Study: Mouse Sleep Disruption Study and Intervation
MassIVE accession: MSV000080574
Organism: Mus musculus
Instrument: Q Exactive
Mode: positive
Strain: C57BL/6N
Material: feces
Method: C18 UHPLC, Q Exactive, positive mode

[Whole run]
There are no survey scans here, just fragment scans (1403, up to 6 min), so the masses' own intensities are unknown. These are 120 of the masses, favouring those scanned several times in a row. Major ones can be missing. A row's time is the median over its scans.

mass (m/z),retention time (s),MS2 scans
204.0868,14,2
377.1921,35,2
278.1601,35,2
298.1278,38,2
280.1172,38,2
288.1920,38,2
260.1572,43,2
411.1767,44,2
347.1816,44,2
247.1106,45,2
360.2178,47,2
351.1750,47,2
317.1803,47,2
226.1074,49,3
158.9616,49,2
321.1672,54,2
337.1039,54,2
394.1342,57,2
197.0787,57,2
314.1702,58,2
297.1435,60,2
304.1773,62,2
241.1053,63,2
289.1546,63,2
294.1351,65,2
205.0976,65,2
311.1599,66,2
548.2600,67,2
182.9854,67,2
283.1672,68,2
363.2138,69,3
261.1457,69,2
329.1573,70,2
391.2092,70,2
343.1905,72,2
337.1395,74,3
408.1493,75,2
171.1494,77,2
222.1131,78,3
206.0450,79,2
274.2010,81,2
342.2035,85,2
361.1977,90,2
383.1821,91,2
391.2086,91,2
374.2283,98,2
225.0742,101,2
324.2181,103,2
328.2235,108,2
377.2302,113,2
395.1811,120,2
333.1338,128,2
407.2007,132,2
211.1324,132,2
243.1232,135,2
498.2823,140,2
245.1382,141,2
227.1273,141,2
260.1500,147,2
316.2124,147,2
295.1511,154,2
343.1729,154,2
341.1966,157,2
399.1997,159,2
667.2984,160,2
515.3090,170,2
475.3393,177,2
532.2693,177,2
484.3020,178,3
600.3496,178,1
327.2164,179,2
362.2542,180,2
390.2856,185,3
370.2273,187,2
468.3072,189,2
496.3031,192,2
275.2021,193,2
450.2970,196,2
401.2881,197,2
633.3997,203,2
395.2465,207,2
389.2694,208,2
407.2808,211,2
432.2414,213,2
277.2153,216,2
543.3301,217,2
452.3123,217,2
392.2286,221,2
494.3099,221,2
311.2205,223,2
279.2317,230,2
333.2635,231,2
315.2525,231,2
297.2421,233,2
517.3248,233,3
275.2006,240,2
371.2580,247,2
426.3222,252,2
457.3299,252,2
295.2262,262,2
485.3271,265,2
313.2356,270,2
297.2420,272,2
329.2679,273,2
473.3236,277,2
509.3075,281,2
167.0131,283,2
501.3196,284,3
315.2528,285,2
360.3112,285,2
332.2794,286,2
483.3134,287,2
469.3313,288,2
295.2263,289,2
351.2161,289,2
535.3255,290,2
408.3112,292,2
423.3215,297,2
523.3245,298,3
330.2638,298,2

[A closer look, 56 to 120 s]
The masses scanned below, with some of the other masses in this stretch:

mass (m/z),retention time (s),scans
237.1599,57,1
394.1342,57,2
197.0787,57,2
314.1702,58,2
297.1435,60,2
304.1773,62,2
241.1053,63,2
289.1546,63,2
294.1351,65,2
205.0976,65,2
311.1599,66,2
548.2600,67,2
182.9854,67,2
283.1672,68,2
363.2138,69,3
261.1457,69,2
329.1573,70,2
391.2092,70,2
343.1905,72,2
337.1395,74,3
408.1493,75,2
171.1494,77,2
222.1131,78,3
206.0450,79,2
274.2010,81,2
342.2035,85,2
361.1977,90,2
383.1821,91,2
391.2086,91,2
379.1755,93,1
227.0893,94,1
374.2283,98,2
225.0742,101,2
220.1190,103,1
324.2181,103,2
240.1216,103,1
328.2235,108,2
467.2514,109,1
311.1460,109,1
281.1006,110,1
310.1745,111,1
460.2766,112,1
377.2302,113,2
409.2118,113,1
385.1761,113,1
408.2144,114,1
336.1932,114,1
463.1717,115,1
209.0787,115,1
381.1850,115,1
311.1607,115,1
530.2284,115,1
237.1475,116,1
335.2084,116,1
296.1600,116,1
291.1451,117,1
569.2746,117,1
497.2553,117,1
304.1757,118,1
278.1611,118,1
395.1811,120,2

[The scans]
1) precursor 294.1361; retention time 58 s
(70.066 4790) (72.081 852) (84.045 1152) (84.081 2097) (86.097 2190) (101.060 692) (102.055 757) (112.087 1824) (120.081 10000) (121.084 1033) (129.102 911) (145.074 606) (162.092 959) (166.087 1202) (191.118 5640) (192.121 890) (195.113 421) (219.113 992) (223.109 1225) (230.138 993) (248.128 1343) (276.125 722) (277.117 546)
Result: C15H20NO5+; most likely C15H19NO5 as [M+H]+. No structure assigned. Confidence 0.71.
Peak formulas, by exact mass: 276.125 = C15H18NO4+ loss of H2O | 248.128 = C14H18NO3+ loss of CH2O2 | 166.087 = C9H12NO2+ | 162.092 = C10H12NO+ | 120.081 = C8H10N+ | 102.055 = C4H8NO2+ | 101.060 = C5H9O2+ | 86.097 = C5H12N+ | 84.081 = C5H10N+ | 84.045 = C4H6NO+ | 72.081 = C4H10N+ | 70.066 = C4H8N+

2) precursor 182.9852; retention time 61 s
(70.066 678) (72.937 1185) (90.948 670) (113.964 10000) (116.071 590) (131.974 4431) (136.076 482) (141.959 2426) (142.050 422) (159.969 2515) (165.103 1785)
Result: Likely inorganic or metal-containing ion. Confidence 0.80.

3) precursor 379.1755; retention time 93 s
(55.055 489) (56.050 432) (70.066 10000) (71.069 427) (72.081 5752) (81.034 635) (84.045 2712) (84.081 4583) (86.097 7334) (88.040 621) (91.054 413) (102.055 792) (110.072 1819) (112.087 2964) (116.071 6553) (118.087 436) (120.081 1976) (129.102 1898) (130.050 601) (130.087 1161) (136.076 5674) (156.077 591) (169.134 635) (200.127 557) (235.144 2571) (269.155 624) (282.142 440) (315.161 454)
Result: Fragments with one fitting formula: 156.077 C6H10N3O2+, 130.050 C5H8NO3+, 120.081 C8H10N+, 116.071 C5H10NO2+, 102.055 C4H8NO2+, 88.040 C3H6NO2+, 86.097 C5H12N+, 84.081 C5H10N+, 84.045 C4H6NO+, 72.081 C4H10N+, 70.066 C4H8N+. Commonly read as 120.081 (phenylalanine immonium), 86.097 (leucine or isoleucine immonium), 84.081 (lysine or pipecolate immonium), though other structures fit. No confident formula. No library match.

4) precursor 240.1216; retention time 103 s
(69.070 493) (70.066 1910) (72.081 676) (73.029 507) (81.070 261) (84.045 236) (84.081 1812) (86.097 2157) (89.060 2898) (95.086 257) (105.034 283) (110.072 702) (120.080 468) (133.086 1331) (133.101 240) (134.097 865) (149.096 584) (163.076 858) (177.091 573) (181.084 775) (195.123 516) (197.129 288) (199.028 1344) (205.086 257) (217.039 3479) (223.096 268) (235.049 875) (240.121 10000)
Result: Fragments with one fitting formula: 134.097 C9H12N+, 120.080 C8H10N+, 95.086 C7H11+, 89.060 C4H9O2+, 86.097 C5H12N+, 84.081 C5H10N+, 84.045 C4H6NO+, 81.070 C6H9+, 73.029 C3H5O2+, 72.081 C4H10N+, 70.066 C4H8N+, 69.070 C5H9+. Commonly read as 89.060 (polyethylene glycol unit), 86.097 (leucine or isoleucine immonium), 84.081 (lysine or pipecolate immonium), though other structures fit. No confident formula. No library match.

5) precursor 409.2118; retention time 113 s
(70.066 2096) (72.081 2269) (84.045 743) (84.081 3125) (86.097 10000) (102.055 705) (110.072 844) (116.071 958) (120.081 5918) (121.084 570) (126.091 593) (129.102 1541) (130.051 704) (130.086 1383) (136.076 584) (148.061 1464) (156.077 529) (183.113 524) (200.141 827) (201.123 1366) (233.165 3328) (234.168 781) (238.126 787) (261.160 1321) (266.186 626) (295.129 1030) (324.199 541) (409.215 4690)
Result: Best ion formula, uncertain: C16H33N4O6S+. Another ion of the same compound would help confirm this. Confidence 0.58.
Peak formulas, by exact mass: 409.215 = precursor | 266.186 = C14H24N3O2+ | 261.160 = C15H21N2O2+ | 238.126 = C13H20NOS+ | 233.165 = C14H21N2O+ | 201.123 = C9H17N2O3+ | 200.141 = C9H18N3O2+ | 183.113 = C9H15N2O2+ | 156.077 = C6H10N3O2+ | 148.061 = C5H10NO4+ | 136.076 = C8H10NO+ | 130.086 = C6H12NO2+ | 130.051 = C5H8NO3+ | 129.102 = C6H13N2O+ | 126.091 = C7H12NO+ | 120.081 = C8H10N+ | 116.071 = C5H10NO2+ | 110.072 = C5H8N3+ | 102.055 = C4H8NO2+ | 86.097 = C5H12N+ | 84.081 = C5H10N+ | 84.045 = C4H6NO+ | 72.081 = C4H10N+ | 70.066 = C4H8N+

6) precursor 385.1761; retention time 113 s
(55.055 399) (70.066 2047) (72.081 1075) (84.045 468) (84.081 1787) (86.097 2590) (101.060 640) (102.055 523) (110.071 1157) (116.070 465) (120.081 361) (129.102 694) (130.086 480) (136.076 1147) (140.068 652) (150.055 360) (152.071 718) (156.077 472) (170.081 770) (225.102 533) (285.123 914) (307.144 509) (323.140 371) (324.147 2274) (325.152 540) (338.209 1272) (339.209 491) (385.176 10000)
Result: Fragments with one fitting formula: 120.081 C8H10N+, 116.070 C5H10NO2+, 102.055 C4H8NO2+, 86.097 C5H12N+, 84.081 C5H10N+, 84.045 C4H6NO+, 72.081 C4H10N+, 70.066 C4H8N+, 55.055 C4H7+. Commonly read as 86.097 (leucine or isoleucine immonium), 84.081 (lysine or pipecolate immonium), 84.045 (glutamate or glutamine fragment), though other structures fit. No confident formula. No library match.

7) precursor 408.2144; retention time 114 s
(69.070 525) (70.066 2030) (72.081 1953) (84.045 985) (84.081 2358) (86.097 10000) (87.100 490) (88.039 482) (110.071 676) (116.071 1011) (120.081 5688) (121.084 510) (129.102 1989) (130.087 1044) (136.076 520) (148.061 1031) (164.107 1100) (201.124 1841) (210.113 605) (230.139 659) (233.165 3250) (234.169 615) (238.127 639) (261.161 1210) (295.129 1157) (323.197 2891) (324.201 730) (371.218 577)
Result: Tentatively Leu-Phe-Glu, CC(C)CC(N)C(=O)NC(Cc1ccccc1)C(=O)NC(CCC(=O)O)C(=O)O or a related isomer (C20H29N3O6, [M+H]+). Confidence 0.52.
Peak formulas, by exact mass: 323.197 = C17H27N2O4+ loss of C3H3NO2 | 295.129 = C14H19N2O5+ | 261.161 = C15H21N2O2+ | 233.165 = C14H21N2O+ | 230.139 = C11H20NO4+ | 210.113 = C11H16NO3+ | 201.124 = C9H17N2O3+ | 164.107 = C10H14NO+ | 148.061 = C5H10NO4+ | 136.076 = C8H10NO+ | 130.087 = C6H12NO2+ | 129.102 = C6H13N2O+ | 120.081 = C8H10N+ | 116.071 = C5H10NO2+ | 110.071 = C5H8N3+ | 88.039 = C3H6NO2+ | 86.097 = C5H12N+ | 84.081 = C5H10N+ | 84.045 = C4H6NO+ | 72.081 = C4H10N+ | 70.066 = C4H8N+ | 69.070 = C5H9+

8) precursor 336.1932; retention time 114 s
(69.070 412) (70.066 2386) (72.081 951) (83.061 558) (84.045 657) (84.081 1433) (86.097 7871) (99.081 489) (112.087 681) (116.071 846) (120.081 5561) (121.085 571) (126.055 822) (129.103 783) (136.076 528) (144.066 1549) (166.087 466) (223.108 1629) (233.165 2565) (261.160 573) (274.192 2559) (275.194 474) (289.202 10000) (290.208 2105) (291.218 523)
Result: C17H26N3O4+; most likely C17H25N3O4 as [M+H]+. No structure assigned. Confidence 0.76.
Peak formulas, by exact mass: 274.192 = C16H24N3O+ loss of CH2O3 | 261.160 = C15H21N2O2+ loss of C2H5NO2 | 233.165 = C14H21N2O+ | 223.108 = C11H15N2O3+ | 166.087 = C9H12NO2+ | 144.066 = C6H10NO3+ | 136.076 = C8H10NO+ | 129.103 = C6H13N2O+ | 126.055 = C6H8NO2+ | 120.081 = C8H10N+ | 116.071 = C5H10NO2+ | 112.087 = C5H10N3+ | 99.081 = C6H11O+ | 86.097 = C5H12N+ | 84.081 = C5H10N+ | 84.045 = C4H6NO+ | 83.061 = C4H7N2+ | 72.081 = C4H10N+ | 70.066 = C4H8N+ | 69.070 = C5H9+
Possible structures for C17H25N3O4 [M+H]+ (probability): Leu-Phe-Gly, CC(C)CC(N)C(=O)NC(Cc1ccccc1)C(=O)NCC(=O)O, p=21% | Leu-Gly-Phe, CC(C)CC(N)C(=O)NCC(=O)NC(Cc1ccccc1)C(=O)O, p=17% | Gly-Leu-Phe, CC(C)CC(NC(=O)CN)C(=O)NC(Cc1ccccc1)C(=O)O, p=10% | Ile-Gly-Phe, CCC(C)C(N)C(=O)NCC(=O)NC(Cc1ccccc1)C(=O)O, p=5% | Ile-Phe-Gly, CCC(C)C(N)C(=O)NC(Cc1ccccc1)C(=O)NCC(=O)O, p=3% | none of these, p=44%

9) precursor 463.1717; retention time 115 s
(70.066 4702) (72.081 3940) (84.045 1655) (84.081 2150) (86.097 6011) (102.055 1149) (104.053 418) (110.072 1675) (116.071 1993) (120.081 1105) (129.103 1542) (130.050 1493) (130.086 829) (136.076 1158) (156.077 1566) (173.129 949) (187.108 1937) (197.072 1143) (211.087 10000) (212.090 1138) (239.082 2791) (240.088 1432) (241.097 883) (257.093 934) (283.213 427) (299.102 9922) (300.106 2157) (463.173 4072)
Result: Likely metal adduct ion. Confidence 0.65.

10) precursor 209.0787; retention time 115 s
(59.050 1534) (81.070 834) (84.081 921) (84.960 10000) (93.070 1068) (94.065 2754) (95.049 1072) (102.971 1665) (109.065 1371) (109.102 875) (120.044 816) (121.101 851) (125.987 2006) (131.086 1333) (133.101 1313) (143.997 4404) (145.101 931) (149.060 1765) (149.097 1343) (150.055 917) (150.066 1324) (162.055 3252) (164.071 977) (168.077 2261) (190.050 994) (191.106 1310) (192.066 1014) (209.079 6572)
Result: Fragments with one fitting formula: 109.102 C8H13+, 93.070 C7H9+, 81.070 C6H9+, 59.050 C3H7O+. No confident formula. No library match.

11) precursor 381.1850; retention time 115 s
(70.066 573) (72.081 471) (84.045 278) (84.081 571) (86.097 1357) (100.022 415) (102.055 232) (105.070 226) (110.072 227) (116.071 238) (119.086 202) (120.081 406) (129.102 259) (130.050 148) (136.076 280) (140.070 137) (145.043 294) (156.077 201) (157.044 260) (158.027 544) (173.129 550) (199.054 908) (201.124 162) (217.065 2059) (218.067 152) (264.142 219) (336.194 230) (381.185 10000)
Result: Fragments with one fitting formula: 130.050 C5H8NO3+, 120.081 C8H10N+, 119.086 C9H11+, 116.071 C5H10NO2+, 105.070 C8H9+, 102.055 C4H8NO2+, 86.097 C5H12N+, 84.081 C5H10N+, 84.045 C4H6NO+, 72.081 C4H10N+, 70.066 C4H8N+. Commonly read as 120.081 (phenylalanine immonium), 86.097 (leucine or isoleucine immonium), 84.081 (lysine or pipecolate immonium), though other structures fit. Tentative formulas, best first: C19H29N2O4S+ 0.28. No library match.

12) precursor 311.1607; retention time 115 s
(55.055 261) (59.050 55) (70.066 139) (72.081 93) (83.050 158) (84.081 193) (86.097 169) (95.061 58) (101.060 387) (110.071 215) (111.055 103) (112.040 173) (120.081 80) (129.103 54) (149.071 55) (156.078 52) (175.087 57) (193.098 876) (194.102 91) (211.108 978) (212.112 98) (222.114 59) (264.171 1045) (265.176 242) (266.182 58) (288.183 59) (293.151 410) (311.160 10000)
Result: Best ion formula, uncertain: C15H23N2O5+. Confidence 0.68.
Peak formulas, by exact mass: 311.160 = precursor | 293.151 = C15H21N2O4+ loss of H2O | 222.114 = C12H16NO3+ loss of C3H7NO2 | 211.108 = C10H15N2O3+ | 193.098 = C10H13N2O2+ | 175.087 = C10H11N2O+ | 149.071 = C8H9N2O+ | 129.103 = C6H13N2O+ | 120.081 = C8H10N+ | 112.040 = C5H6NO2+ | 111.055 = C5H7N2O+ | 101.060 = C5H9O2+ | 95.061 = C5H7N2+ | 86.097 = C5H12N+ | 84.081 = C5H10N+ | 83.050 = C5H7O+ | 72.081 = C4H10N+ | 70.066 = C4H8N+ | 59.050 = C3H7O+ | 55.055 = C4H7+
Possible structures for C15H22N2O5 [M+H]+ (probability): 5-[[3-(4-carboxybutoxy)-2-pyridinyl]amino]pentanoic acid, O=C(O)CCCCNc1ncccc1OCCCCC(=O)O, p=31% | O=C(O)CCCCN(CCCCC(=O)O)c1ncccc1O (in silico), p=3% | none of these, p=66%

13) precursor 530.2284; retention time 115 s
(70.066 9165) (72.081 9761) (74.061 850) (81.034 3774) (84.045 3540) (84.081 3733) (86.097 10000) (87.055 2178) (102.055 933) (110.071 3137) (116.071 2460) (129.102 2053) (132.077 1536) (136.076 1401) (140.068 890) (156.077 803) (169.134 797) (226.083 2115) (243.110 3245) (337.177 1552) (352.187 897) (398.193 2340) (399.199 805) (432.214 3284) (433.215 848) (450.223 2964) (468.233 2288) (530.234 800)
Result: Fragments with one fitting formula: 169.134 C9H17N2O+, 136.076 C8H10NO+, 116.071 C5H10NO2+, 102.055 C4H8NO2+, 87.055 C3H7N2O+, 86.097 C5H12N+, 84.081 C5H10N+, 84.045 C4H6NO+, 74.061 C3H8NO+, 72.081 C4H10N+, 70.066 C4H8N+. Commonly read as 86.097 (leucine or isoleucine immonium), 84.081 (lysine or pipecolate immonium), 84.045 (glutamate or glutamine fragment), though other structures fit. No confident formula. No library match.

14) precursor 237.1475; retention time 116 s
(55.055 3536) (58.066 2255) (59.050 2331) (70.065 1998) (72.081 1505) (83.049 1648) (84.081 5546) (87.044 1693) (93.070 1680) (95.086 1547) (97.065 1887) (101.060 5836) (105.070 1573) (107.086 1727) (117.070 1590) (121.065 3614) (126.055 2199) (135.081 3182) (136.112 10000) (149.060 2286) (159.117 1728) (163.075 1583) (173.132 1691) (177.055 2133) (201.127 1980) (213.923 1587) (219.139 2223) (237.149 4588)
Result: Mass differences fit 2 H2O to 201.127, CH2O2 + H2O to 173.132. Fragments with one fitting formula: 173.132 C13H17+, 159.117 C12H15+, 117.070 C9H9+, 107.086 C8H11+, 105.070 C8H9+, 95.086 C7H11+, 93.070 C7H9+, 87.044 C4H7O2+, 84.081 C5H10N+, 72.081 C4H10N+, 70.065 C4H8N+, 59.050 C3H7O+, 58.066 C3H8N+, 55.055 C4H7+. Commonly read as 84.081 (lysine or pipecolate immonium), 70.065 (proline immonium), though other structures fit. No confident formula. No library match.

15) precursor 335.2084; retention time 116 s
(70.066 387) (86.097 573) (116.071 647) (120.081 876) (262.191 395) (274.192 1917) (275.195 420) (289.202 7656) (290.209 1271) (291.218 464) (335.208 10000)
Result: Mass differences fit CH2O2 to 289.202. Tentative formulas, best first: C17H27N4O3+ 0.63. The first would be C17H26N4O3 as [M+H]+. Assuming C17H27N4O3+: fragment formulas: 291.218 C16H27N4O+, 289.202 C16H25N4O+, 274.192 C16H24N3O+, 262.191 C15H24N3O+, 120.081 C8H10N+, 116.071 C5H10NO2+, 86.097 C5H12N+, 70.066 C4H8N+. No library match.

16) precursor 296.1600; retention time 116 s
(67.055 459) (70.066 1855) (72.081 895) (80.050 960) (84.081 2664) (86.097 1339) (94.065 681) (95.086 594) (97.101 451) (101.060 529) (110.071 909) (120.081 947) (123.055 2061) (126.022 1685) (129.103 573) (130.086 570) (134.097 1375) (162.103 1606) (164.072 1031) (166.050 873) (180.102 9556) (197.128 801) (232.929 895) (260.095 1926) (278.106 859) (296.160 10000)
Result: Best ion formula, uncertain: C14H22N3O4+. This scan alone may not settle the call. Confidence 0.89.
Peak formulas, by exact mass: 296.160 = precursor | 197.128 = C10H17N2O2+ loss of C4H5NO2 | 180.102 = C10H14NO2+ | 166.050 = C8H8NO3+ | 164.072 = C9H10NO2+ | 162.103 = C9H12N3+ | 134.097 = C9H12N+ | 130.086 = C6H12NO2+ | 129.103 = C6H13N2O+ | 123.055 = C6H7N2O+ | 120.081 = C8H10N+ | 110.071 = C5H8N3+ | 101.060 = C5H9O2+ | 97.101 = C7H13+ | 95.086 = C7H11+ | 94.065 = C6H8N+ | 86.097 = C5H12N+ | 84.081 = C5H10N+ | 80.050 = C5H6N+ | 72.081 = C4H10N+ | 70.066 = C4H8N+ | 67.055 = C5H7+
Possible structures for C14H18N2O4 [M+NH4]+ (probability): tyrosyl-proline, NC(Cc1ccc(O)cc1)C(=O)N1CCCC1C(=O)O, p=12% | prolyltyrosine, O=C(O)C(Cc1ccc(O)cc1)NC(=O)C1CCCN1, p=4% | none of these, p=84%

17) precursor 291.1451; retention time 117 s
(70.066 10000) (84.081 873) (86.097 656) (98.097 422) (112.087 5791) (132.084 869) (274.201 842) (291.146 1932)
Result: Best ion formula, uncertain: C14H19N4O3+. The call may need more than this one scan. Confidence 0.66.
Peak formulas, by exact mass: 291.146 = precursor | 112.087 = C5H10N3+ | 98.097 = C6H12N+ | 86.097 = C5H12N+ | 84.081 = C5H10N+ | 70.066 = C4H8N+
Possible structures for C14H18N4O3 [M+H]+ (probability): N=C(N)NCC(O)CC(=O)NC(=O)C=Cc1ccccc1 (in silico), p=13% | none of these, p=87%

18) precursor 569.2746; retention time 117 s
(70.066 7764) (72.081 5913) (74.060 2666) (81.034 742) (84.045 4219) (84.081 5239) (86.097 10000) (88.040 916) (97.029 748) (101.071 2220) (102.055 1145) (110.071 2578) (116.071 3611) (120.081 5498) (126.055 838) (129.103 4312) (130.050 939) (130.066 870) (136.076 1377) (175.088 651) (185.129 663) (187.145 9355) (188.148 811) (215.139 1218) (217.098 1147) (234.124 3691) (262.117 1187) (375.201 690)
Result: Fragments with one fitting formula: 130.066 C9H8N+, 130.050 C5H8NO3+, 120.081 C8H10N+, 116.071 C5H10NO2+, 102.055 C4H8NO2+, 101.071 C4H9N2O+, 88.040 C3H6NO2+, 86.097 C5H12N+, 84.081 C5H10N+, 84.045 C4H6NO+, 74.060 C3H8NO+, 72.081 C4H10N+, 70.066 C4H8N+. Commonly read as 120.081 (phenylalanine immonium), 86.097 (leucine or isoleucine immonium), 84.081 (lysine or pipecolate immonium), though other structures fit. No confident formula. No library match.

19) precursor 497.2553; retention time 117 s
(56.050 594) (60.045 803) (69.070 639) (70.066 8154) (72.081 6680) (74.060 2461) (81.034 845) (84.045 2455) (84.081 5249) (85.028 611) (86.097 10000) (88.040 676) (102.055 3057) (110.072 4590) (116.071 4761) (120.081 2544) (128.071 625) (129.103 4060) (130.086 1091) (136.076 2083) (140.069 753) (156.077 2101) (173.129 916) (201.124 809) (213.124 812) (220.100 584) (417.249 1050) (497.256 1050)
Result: Fragments with one fitting formula: 129.103 C6H13N2O+, 120.081 C8H10N+, 116.071 C5H10NO2+, 102.055 C4H8NO2+, 88.040 C3H6NO2+, 86.097 C5H12N+, 85.028 C4H5O2+, 84.081 C5H10N+, 84.045 C4H6NO+, 74.060 C3H8NO+, 72.081 C4H10N+, 70.066 C4H8N+, 69.070 C5H9+, 60.045 C2H6NO+, 56.050 C3H6N+. Commonly read as 120.081 (phenylalanine immonium), 86.097 (leucine or isoleucine immonium), 84.081 (lysine or pipecolate immonium), though other structures fit. No confident formula. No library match.

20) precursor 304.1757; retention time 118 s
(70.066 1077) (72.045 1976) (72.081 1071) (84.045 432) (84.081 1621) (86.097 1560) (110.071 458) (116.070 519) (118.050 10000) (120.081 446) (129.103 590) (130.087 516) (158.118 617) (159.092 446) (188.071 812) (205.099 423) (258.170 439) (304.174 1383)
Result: Best ion formula, uncertain: C14H26NO6+. The call may need more than this one scan. Confidence 0.64.
Peak formulas, by exact mass: 304.174 = precursor | 258.170 = C13H24NO4+ loss of CH2O2 | 188.071 = C11H10NO2+ | 158.118 = C8H16NO2+ | 130.087 = C6H12NO2+ | 120.081 = C8H10N+ | 118.050 = C4H8NO3+ | 116.070 = C5H10NO2+ | 86.097 = C5H12N+ | 84.081 = C5H10N+ | 84.045 = C4H6NO+ | 72.081 = C4H10N+ | 72.045 = C3H6NO+ | 70.066 = C4H8N+

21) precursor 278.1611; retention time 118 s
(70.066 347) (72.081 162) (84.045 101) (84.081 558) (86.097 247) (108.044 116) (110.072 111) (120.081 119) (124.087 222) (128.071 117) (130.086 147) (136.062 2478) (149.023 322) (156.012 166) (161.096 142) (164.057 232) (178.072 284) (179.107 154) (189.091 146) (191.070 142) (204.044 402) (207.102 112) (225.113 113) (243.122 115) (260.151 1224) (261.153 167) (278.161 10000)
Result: Best ion formula, uncertain: C12H24NO6+. The call may need more than this one scan.

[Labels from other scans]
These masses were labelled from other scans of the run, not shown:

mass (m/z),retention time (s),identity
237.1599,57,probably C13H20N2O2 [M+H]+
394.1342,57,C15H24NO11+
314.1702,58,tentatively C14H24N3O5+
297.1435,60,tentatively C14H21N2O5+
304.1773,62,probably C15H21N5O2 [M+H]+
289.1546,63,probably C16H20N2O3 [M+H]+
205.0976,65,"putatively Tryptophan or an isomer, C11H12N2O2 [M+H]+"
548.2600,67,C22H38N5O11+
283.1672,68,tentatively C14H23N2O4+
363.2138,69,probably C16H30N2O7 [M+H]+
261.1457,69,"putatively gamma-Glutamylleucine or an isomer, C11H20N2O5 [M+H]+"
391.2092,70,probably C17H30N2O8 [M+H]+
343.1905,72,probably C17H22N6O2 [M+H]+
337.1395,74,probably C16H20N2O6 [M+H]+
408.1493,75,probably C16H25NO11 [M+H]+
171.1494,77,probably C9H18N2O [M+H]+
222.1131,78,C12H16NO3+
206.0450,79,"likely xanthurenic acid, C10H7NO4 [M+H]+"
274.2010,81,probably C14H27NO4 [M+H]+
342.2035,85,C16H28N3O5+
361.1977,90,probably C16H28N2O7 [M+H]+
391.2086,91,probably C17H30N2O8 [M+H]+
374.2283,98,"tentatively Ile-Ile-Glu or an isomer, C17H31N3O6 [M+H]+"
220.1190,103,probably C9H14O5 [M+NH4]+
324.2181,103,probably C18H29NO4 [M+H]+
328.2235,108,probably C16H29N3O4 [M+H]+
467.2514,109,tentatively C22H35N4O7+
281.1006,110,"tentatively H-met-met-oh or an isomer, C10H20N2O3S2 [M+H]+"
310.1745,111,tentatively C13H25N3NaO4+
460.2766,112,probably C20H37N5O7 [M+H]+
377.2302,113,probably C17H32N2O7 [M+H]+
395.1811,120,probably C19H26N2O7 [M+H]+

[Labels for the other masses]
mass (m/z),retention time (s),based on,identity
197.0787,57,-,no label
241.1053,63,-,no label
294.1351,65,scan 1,probably C15H19NO5 [M+H]+
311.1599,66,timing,probably [M+NH4]+ of the molecule that gives 294.1351 (C15H19NO5)
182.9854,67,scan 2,probably an inorganic or metal-containing ion
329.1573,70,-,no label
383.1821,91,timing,probably [M+Na]+ of the molecule that gives 361.1977 (C16H28N2O7)
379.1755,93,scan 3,no label
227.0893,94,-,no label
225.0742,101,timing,probably [M+Na]+ of the molecule that gives 220.1190 (C9H14O5)
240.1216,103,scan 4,no label
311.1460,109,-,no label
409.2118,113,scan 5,tentatively C16H33N4O6S+
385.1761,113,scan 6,no label
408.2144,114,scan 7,"tentatively Leu-Phe-Glu or an isomer, C20H29N3O6 [M+H]+"
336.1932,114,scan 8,probably C17H25N3O4 [M+H]+
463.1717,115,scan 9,probably a metal adduct ion
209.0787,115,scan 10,no label
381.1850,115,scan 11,no label
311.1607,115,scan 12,tentatively C15H23N2O5+
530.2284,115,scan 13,no label
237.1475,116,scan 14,no label
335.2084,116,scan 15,no label
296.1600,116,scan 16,tentatively C14H22N3O4+
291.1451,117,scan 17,tentatively C14H19N4O3+
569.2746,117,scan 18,no label
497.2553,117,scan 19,no label
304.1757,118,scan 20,tentatively C14H26NO6+
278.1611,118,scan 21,tentatively C12H24NO6+

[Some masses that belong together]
- At 65 s, 2 masses probably come from one molecule, C15H19NO5: 294.1351 [M+H]+ and 311.1599 [M+NH4]+.
- At 90 s, 2 masses probably come from one molecule, C16H28N2O7: 361.1977 [M+H]+ and 383.1821 [M+Na]+.
- At 103 s, 2 masses probably come from one molecule, C9H14O5: 220.1190 [M+NH4]+ and 225.0742 [M+Na]+.